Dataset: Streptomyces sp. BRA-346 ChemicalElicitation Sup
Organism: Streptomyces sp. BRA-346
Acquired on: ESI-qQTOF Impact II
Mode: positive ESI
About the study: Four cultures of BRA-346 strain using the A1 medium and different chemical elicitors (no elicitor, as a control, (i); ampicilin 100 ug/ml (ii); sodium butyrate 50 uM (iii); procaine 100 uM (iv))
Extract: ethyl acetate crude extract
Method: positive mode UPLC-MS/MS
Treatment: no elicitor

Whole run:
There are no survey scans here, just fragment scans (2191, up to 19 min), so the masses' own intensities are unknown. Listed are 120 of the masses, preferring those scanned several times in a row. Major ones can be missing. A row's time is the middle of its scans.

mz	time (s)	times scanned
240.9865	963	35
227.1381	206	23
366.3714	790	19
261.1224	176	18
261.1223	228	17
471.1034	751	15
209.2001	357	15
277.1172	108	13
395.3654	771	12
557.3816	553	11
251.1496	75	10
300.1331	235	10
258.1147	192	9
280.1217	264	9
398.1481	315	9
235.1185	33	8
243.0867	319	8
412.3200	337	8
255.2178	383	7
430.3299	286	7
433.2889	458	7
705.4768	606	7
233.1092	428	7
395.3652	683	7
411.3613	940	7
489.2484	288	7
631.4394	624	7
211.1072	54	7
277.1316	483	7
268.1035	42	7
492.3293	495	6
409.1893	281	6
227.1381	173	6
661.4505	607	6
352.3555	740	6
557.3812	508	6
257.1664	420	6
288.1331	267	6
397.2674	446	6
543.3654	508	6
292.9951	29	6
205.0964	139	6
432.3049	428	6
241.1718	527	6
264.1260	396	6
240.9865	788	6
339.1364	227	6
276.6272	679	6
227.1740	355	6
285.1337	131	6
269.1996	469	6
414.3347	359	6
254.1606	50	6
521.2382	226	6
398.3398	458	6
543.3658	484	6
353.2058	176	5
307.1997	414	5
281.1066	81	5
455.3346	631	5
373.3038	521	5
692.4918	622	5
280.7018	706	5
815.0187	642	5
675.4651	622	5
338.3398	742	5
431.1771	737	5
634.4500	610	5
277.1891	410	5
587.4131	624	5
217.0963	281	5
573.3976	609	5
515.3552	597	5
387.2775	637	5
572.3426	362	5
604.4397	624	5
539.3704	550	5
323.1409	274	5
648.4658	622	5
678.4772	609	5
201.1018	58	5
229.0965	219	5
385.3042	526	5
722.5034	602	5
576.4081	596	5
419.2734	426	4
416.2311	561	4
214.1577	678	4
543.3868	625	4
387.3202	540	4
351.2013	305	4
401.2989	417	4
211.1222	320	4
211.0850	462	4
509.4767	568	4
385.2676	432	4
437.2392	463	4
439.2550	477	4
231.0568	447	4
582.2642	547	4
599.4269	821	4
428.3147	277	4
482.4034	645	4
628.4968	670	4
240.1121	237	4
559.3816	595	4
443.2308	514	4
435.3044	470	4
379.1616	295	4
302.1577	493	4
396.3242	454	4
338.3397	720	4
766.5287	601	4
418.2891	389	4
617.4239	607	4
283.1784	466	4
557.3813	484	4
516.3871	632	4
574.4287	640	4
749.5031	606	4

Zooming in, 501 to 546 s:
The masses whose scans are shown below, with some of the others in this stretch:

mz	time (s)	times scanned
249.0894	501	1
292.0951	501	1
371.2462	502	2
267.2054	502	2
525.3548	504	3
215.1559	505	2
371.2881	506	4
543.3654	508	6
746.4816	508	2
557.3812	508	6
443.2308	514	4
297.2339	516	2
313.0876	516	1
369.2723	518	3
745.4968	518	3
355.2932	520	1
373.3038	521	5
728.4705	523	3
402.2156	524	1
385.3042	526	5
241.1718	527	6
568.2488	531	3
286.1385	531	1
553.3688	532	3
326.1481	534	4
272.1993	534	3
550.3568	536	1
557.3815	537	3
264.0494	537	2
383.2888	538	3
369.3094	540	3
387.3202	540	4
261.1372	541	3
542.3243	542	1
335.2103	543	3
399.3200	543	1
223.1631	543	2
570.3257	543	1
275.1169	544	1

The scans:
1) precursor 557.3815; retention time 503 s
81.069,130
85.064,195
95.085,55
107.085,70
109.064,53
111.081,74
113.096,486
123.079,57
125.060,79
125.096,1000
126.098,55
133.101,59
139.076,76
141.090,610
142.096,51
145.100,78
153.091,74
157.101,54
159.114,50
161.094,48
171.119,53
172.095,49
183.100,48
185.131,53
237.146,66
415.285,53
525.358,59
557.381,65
Ion formula C34H53O6+; adduct and structure open. (p = 0.93).
Peak assignments:
- 557.381 = precursor
- 525.358 = C33H49O5+ (CH4O lost)
- 237.146 = C14H21O3+
- 185.131 = C14H17+
- 183.100 = C10H15O3+
- 157.101 = C12H13+
- 153.091 = C9H13O2+
- 145.100 = C11H13+
- 141.090 = C8H13O2+
- 133.101 = C10H13+
- 125.096 = C8H13O+
- 125.060 = C7H9O2+
- 123.079 = C8H11O+
- 113.096 = C7H13O+
- 111.081 = C7H11O+
- 109.064 = C7H9O+
- 107.085 = C8H11+
- 95.085 = C7H11+
- 85.064 = C5H9O+
- 81.069 = C6H9+

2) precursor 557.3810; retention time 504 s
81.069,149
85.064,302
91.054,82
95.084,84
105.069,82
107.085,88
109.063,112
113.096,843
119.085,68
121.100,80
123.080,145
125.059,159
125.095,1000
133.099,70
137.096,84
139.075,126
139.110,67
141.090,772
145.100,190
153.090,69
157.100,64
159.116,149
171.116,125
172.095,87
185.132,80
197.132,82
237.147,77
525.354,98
Ion formula C34H53O6+; adduct and structure open. (p = 0.93).
Peak assignments:
- 525.354 = C33H49O5+ (CH4O lost)
- 237.147 = C14H21O3+
- 197.132 = C15H17+
- 185.132 = C14H17+
- 171.116 = C13H15+
- 159.116 = C12H15+
- 157.100 = C12H13+
- 153.090 = C9H13O2+
- 145.100 = C11H13+
- 141.090 = C8H13O2+
- 139.075 = C8H11O2+
- 137.096 = C9H13O+
- 125.095 = C8H13O+
- 125.059 = C7H9O2+
- 123.080 = C8H11O+
- 121.100 = C9H13+
- 119.085 = C9H11+
- 113.096 = C7H13O+
- 109.063 = C7H9O+
- 107.085 = C8H11+
- 105.069 = C8H9+
- 91.054 = C7H7+
- 85.064 = C5H9O+
- 81.069 = C6H9+

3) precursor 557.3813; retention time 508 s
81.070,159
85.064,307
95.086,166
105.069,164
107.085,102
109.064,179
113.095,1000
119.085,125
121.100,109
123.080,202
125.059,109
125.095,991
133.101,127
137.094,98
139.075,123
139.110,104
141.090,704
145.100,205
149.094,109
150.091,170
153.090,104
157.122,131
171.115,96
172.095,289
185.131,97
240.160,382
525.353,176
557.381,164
Ion formula C34H53O6+; adduct and structure open. (p = 0.93).
Peak assignments:
- 557.381 = precursor
- 525.353 = C33H49O5+ (CH4O lost)
- 185.131 = C14H17+
- 171.115 = C13H15+
- 157.122 = C9H17O2+
- 153.090 = C9H13O2+
- 145.100 = C11H13+
- 141.090 = C8H13O2+
- 139.075 = C8H11O2+
- 133.101 = C10H13+
- 125.095 = C8H13O+
- 125.059 = C7H9O2+
- 123.080 = C8H11O+
- 121.100 = C9H13+
- 119.085 = C9H11+
- 113.095 = C7H13O+
- 109.064 = C7H9O+
- 107.085 = C8H11+
- 105.069 = C8H9+
- 95.086 = C7H11+
- 85.064 = C5H9O+
- 81.070 = C6H9+

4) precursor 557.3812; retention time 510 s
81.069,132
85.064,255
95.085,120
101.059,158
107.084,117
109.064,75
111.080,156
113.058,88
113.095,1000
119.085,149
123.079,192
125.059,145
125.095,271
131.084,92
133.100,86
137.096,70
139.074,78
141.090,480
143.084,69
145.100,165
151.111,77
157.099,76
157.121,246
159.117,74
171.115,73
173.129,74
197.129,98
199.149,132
Ion formula C34H53O6+; adduct and structure open. (p = 0.93).
Peak assignments:
- 157.121 = C9H17O2+
- 157.099 = C12H13+
- 151.111 = C10H15O+
- 145.100 = C11H13+
- 141.090 = C8H13O2+
- 139.074 = C8H11O2+
- 137.096 = C9H13O+
- 133.100 = C10H13+
- 131.084 = C10H11+
- 125.095 = C8H13O+
- 125.059 = C7H9O2+
- 123.079 = C8H11O+
- 119.085 = C9H11+
- 113.095 = C7H13O+
- 113.058 = C6H9O2+
- 111.080 = C7H11O+
- 109.064 = C7H9O+
- 101.059 = C5H9O2+
- 95.085 = C7H11+
- 85.064 = C5H9O+
- 81.069 = C6H9+

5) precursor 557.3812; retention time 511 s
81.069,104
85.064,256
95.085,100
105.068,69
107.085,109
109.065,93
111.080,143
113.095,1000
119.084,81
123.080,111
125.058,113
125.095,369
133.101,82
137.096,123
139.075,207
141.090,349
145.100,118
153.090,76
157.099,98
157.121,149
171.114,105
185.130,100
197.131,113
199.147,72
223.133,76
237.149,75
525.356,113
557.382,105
Ion formula C34H53O6+; adduct and structure open. (p = 0.93).
Peak assignments:
- 557.382 = precursor
- 525.356 = C33H49O5+ (CH4O lost)
- 199.147 = C15H19+
- 197.131 = C15H17+
- 157.121 = C9H17O2+
- 153.090 = C9H13O2+
- 145.100 = C11H13+
- 141.090 = C8H13O2+
- 139.075 = C8H11O2+
- 137.096 = C9H13O+
- 133.101 = C10H13+
- 125.095 = C8H13O+
- 125.058 = C7H9O2+
- 123.080 = C8H11O+
- 113.095 = C7H13O+
- 111.080 = C7H11O+
- 109.065 = C7H9O+
- 107.085 = C8H11+
- 95.085 = C7H11+
- 85.064 = C5H9O+
- 81.069 = C6H9+

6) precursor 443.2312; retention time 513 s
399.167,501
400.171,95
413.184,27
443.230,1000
Ion formula C28H31N2O3+; adduct and structure open. (p = 1.00). Class: Benzopyrans.
Peak assignments:
- 443.230 = precursor
- 413.184 = C26H25N2O3+ (C2H6 lost)
- 399.167 = C25H23N2O3+ (C3H8 lost)

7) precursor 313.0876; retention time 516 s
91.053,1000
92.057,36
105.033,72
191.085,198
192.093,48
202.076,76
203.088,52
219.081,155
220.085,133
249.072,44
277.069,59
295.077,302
Likely formula C18H16O3S ([M+H]+, ion C18H17O3S+). (p = 0.87).
Peak assignments:
- 295.077 = C18H15O2S+ (H2O lost)
- 249.072 = C17H13S+ (CH2O2 + H2O lost)
- 219.081 = C16H11O+ (C2H6O2S lost)
- 191.085 = C15H11+
- 105.033 = C7H5O+
- 91.053 = C7H7+

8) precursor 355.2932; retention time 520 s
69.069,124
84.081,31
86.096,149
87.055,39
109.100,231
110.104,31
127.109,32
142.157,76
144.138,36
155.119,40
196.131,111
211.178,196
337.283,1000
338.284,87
Likely formula C20H38N2O3 ([M+H]+, ion C20H39N2O3+). (p = 0.88).
Peak assignments:
- 337.283 = C20H37N2O2+ (H2O lost)
- 109.100 = C8H13+
- 86.096 = C5H12N+
- 69.069 = C5H9+

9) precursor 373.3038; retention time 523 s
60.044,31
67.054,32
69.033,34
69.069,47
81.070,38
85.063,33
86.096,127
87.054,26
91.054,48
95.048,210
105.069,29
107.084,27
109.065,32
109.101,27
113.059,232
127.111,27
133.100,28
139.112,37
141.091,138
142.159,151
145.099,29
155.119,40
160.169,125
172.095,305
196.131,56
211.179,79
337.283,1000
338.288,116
Likely formula C20H40N2O4 ([M+H]+, ion C20H41N2O4+). (p = 0.88). Class: Carboxylic acids and derivatives. A better scan would help confirm this.
Candidates for C20H40N2O4 [M+H]+, with the chance of each:
- 0.12 CC(C)CCCCC(=O)NC(CO)C(=O)NC(CC(C)C)C(O)C(C)C (in silico)
- 0.88 none of these
Peak assignments:
- 337.283 = C20H37N2O2+ (2 H2O lost)
- 211.179 = C12H23N2O+
- 196.131 = C11H18NO2+
- 172.095 = C8H14NO3+
- 160.169 = C9H22NO+
- 142.159 = C9H20N+
- 141.091 = C8H13O2+
- 113.059 = C6H9O2+
- 95.048 = C6H7O+
- 91.054 = C7H7+
- 86.096 = C5H12N+
- 69.069 = C5H9+

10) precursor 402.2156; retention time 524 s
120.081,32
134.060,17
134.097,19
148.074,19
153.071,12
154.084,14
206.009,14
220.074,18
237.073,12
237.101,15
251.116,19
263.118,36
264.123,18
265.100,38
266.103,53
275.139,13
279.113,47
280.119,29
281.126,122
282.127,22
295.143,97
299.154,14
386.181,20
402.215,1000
Best ion formula, uncertain: C25H28N3O2+. (p = 0.67).
Candidates for C25H27N3O2 [M+H]+, with the chance of each:
- 0.11 CNc1ccccc1C1(c2ccccc2N(C)C)OC(=O)c2cc(N(C)C)ccc21
- 0.09 CNc1ccccc1C1(c2ccccc2N(C)C)OC(=O)c2ccc(N(C)C)cc21
- 0.04 CNc1ccc(C2(c3ccc(N(C)C)cc3)OC(=O)c3cc(N(C)C)ccc32)cc1 (in silico)
- 0.76 none of these
Peak assignments:
- 402.215 = precursor
- 299.154 = C21H19N2+
- 295.143 = C18H19N2O2+
- 281.126 = C17H17N2O2+
- 280.119 = C17H16N2O2+•
- 279.113 = C17H15N2O2+
- 275.139 = C18H17N3+•
- 266.103 = C16H14N2O2+•
- 263.118 = C17H15N2O+
- 251.116 = C16H15N2O+
- 237.101 = C15H13N2O+
- 220.074 = C15H10NO+
- 134.060 = C8H8NO+
- 120.081 = C8H10N+

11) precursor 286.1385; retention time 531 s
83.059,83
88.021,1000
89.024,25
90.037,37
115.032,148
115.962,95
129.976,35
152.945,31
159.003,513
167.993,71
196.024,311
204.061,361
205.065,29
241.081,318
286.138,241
Likely formula C13H23N3S2 ([M+H]+, ion C13H24N3S2+). (p = 0.90).
Candidates for C13H23N3S2 [M+H]+, with the chance of each:
- 0.19 CN(C)C(=S)C(=NC1CCCCC1)C(=S)N(C)C (in silico)
- 0.81 none of these
Peak assignments:
- 286.138 = precursor
- 241.081 = C11H17N2S2+ (C2H7N lost)
- 204.061 = C7H14N3S2+ (C6H10 lost)
- 159.003 = C5H7N2S2+
- 115.962 = C3H2NS2+
- 115.032 = C4H7N2S+
- 88.021 = C3H6NS+
- 83.059 = C4H7N2+

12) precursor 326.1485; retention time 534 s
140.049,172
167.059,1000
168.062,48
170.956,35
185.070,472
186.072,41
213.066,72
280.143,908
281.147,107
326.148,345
Likely formula C18H19N3O3 ([M+H]+, ion C18H20N3O3+). (p = 1.00).
Candidates for C18H19N3O3 [M+H]+, with the chance of each:
- 0.12 CCC(C)C(NC(=O)c1cc2c(cn1)[nH]c1ccccc12)C(=O)O
- 0.09 CCC(C)C(NC(=O)c1nccc2c1[nH]c1ccccc12)C(=O)O (in silico)
- 0.05 CC(C)CC(NC(=O)c1cc2c(cn1)[nH]c1ccccc12)C(=O)O
- 0.74 none of these
Peak assignments:
- 326.148 = precursor
- 280.143 = C17H18N3O+ (CH2O2 lost)
- 185.070 = C11H9N2O+
- 167.059 = C11H7N2+
- 140.049 = C10H6N+

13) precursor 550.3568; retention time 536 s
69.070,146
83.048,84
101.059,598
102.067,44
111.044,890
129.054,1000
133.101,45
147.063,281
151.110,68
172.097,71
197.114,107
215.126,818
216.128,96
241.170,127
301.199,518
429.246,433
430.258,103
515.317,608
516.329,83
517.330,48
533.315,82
Likely formula C27H48O10 ([M+NH4]+, ion C27H52NO10+). (p = 0.92).
Peak assignments:
- 515.317 = C27H47O9+ (H2O + NH3 lost)
- 301.199 = C16H29O5+
- 215.126 = C11H19O4+
- 172.097 = C8H14NO3+
- 133.101 = C10H13+
- 129.054 = C6H9O3+
- 111.044 = C6H7O2+
- 101.059 = C5H9O2+
- 83.048 = C5H7O+
- 69.070 = C5H9+

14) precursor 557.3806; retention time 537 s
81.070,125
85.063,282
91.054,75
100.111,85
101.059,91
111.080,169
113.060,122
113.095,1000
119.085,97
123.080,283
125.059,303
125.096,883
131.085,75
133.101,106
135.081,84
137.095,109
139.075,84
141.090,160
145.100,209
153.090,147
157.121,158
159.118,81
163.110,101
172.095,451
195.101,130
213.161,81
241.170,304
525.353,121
Ion formula C34H53O6+; adduct and structure open. (p = 0.93).
Peak assignments:
- 525.353 = C33H49O5+ (CH4O lost)
- 195.101 = C11H15O3+
- 157.121 = C9H17O2+
- 153.090 = C9H13O2+
- 145.100 = C11H13+
- 141.090 = C8H13O2+
- 139.075 = C8H11O2+
- 137.095 = C9H13O+
- 135.081 = C9H11O+
- 133.101 = C10H13+
- 131.085 = C10H11+
- 125.096 = C8H13O+
- 125.059 = C7H9O2+
- 123.080 = C8H11O+
- 119.085 = C9H11+
- 113.095 = C7H13O+
- 113.060 = C6H9O2+
- 111.080 = C7H11O+
- 101.059 = C5H9O2+
- 91.054 = C7H7+
- 81.070 = C6H9+

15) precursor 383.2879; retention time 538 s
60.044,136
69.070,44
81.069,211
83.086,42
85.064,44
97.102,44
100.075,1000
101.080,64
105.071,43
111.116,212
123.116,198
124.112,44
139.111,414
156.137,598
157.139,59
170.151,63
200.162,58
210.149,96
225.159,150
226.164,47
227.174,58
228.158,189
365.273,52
Ion formula C21H39N2O4+; adduct and structure open. (p = 0.99). Class: Carboxylic acids and derivatives.
Peak assignments:
- 228.158 = C12H22NO3+
- 227.174 = C12H23N2O2+
- 225.159 = C12H21N2O2+
- 156.137 = C9H18NO+
- 139.111 = C9H15O+
- 124.112 = C8H14N+
- 123.116 = C9H15+
- 111.116 = C8H15+
- 100.075 = C5H10NO+
- 85.064 = C5H9O+
- 81.069 = C6H9+
- 69.070 = C5H9+
- 60.044 = C2H6NO+

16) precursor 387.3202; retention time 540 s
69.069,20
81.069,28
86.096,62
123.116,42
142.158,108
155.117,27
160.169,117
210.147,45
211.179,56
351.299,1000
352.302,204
Likely formula C21H42N2O4 ([M+H]+, ion C21H43N2O4+). (p = 0.91). Class: Carboxylic acids and derivatives.
Peak assignments:
- 351.299 = C21H39N2O2+ (2 H2O lost)
- 211.179 = C12H23N2O+
- 210.147 = C12H20NO2+
- 160.169 = C9H22NO+
- 142.158 = C9H20N+
- 123.116 = C9H15+
- 86.096 = C5H12N+

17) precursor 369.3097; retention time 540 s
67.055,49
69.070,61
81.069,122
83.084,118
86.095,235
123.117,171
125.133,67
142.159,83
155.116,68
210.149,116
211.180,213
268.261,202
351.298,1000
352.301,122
Comes out with scan 16, and the two masses fit one molecule, C21H42N2O4, as [M+H]+ there and [M+H-H2O]+ here. So this ion is probably C21H41N2O3+.
Peak assignments:
- 351.298 = C21H39N2O2+ (H2O lost)
- 268.261 = C17H34NO+
- 211.180 = C12H23N2O+
- 210.149 = C12H20NO2+
- 142.159 = C9H20N+
- 123.117 = C9H15+
- 86.095 = C5H12N+
- 81.069 = C6H9+
- 69.070 = C5H9+
- 67.055 = C5H7+

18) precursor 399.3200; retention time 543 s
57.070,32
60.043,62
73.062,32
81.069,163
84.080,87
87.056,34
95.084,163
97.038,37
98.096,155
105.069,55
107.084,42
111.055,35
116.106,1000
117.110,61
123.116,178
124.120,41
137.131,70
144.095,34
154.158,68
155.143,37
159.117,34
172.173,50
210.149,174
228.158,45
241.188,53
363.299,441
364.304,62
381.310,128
Likely formula C22H42N2O4 ([M+H]+, ion C22H43N2O4+). (p = 0.86).
Peak assignments:
- 381.310 = C22H41N2O3+ (H2O lost)
- 363.299 = C22H39N2O2+ (2 H2O lost)
- 228.158 = C12H22NO3+
- 154.158 = C10H20N+
- 137.131 = C10H17+
- 123.116 = C9H15+
- 116.106 = C6H14NO+
- 107.084 = C8H11+
- 105.069 = C8H9+
- 98.096 = C6H12N+
- 95.084 = C7H11+
- 84.080 = C5H10N+
- 81.069 = C6H9+
- 60.043 = C2H6NO+

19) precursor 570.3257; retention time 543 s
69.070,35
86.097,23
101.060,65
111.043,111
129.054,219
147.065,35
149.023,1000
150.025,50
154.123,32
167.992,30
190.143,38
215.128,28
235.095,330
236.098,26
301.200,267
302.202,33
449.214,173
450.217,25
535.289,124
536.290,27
Precursor loses H2O + NH3 to 535.289. Small ions: 129.054 C6H9O3+, 101.060 C5H9O2+.

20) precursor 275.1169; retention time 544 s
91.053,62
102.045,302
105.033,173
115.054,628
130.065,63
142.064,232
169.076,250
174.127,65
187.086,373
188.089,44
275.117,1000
Likely formula C18H14N2O ([M+H]+, ion C18H15N2O+). (p = 0.97). Class: Organooxygen compounds.
Peak assignments:
- 275.117 = precursor
- 187.086 = C11H11N2O+ (C7H4 lost)
- 169.076 = C11H9N2+
- 142.064 = C10H8N+
- 130.065 = C9H8N+
- 115.054 = C9H7+
- 105.033 = C7H5O+
- 102.045 = C8H6+•
- 91.053 = C7H7+

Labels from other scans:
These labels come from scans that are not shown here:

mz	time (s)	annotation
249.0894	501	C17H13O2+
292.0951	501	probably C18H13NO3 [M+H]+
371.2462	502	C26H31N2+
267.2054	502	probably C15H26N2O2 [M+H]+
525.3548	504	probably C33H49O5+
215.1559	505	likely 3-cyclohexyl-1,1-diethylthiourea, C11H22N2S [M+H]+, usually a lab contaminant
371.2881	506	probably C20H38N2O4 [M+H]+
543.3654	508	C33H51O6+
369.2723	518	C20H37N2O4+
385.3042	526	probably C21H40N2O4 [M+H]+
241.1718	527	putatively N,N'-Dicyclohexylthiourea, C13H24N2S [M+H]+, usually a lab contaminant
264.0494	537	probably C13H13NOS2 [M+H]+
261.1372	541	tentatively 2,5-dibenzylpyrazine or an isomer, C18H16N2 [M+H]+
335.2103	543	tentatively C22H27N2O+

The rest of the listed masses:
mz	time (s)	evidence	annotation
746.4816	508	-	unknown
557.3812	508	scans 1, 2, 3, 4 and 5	C34H53O6+
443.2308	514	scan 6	C28H31N2O3+
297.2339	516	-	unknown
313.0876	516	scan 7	probably C18H16O3S [M+H]+
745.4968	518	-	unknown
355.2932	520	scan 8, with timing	probably [M+H-H2O]+ of the molecule that gives 373.3038 (C20H40N2O4)
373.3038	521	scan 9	probably C20H40N2O4 [M+H]+
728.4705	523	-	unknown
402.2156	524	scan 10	tentatively C25H28N3O2+
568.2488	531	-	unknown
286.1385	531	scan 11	probably C13H23N3S2 [M+H]+
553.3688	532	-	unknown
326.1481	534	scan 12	probably C18H19N3O3 [M+H]+
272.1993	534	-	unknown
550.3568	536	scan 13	probably C27H48O10 [M+NH4]+
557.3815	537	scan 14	C34H53O6+
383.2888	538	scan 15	C21H39N2O4+
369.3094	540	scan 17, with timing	probably [M+H-H2O]+ of the molecule that gives 387.3202 (C21H42N2O4)
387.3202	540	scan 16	probably C21H42N2O4 [M+H]+
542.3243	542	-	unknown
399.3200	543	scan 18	probably C22H42N2O4 [M+H]+
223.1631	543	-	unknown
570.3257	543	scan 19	unknown
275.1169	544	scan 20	probably C18H14N2O [M+H]+

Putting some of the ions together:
- At 521 s, 2 masses probably come from one molecule, C20H40N2O4: 373.3038 [M+H]+ and 355.2932 [M+H-H2O]+.
- At 540 s, 2 masses probably come from one molecule, C21H42N2O4: 387.3202 [M+H]+ and 369.3094 [M+H-H2O]+.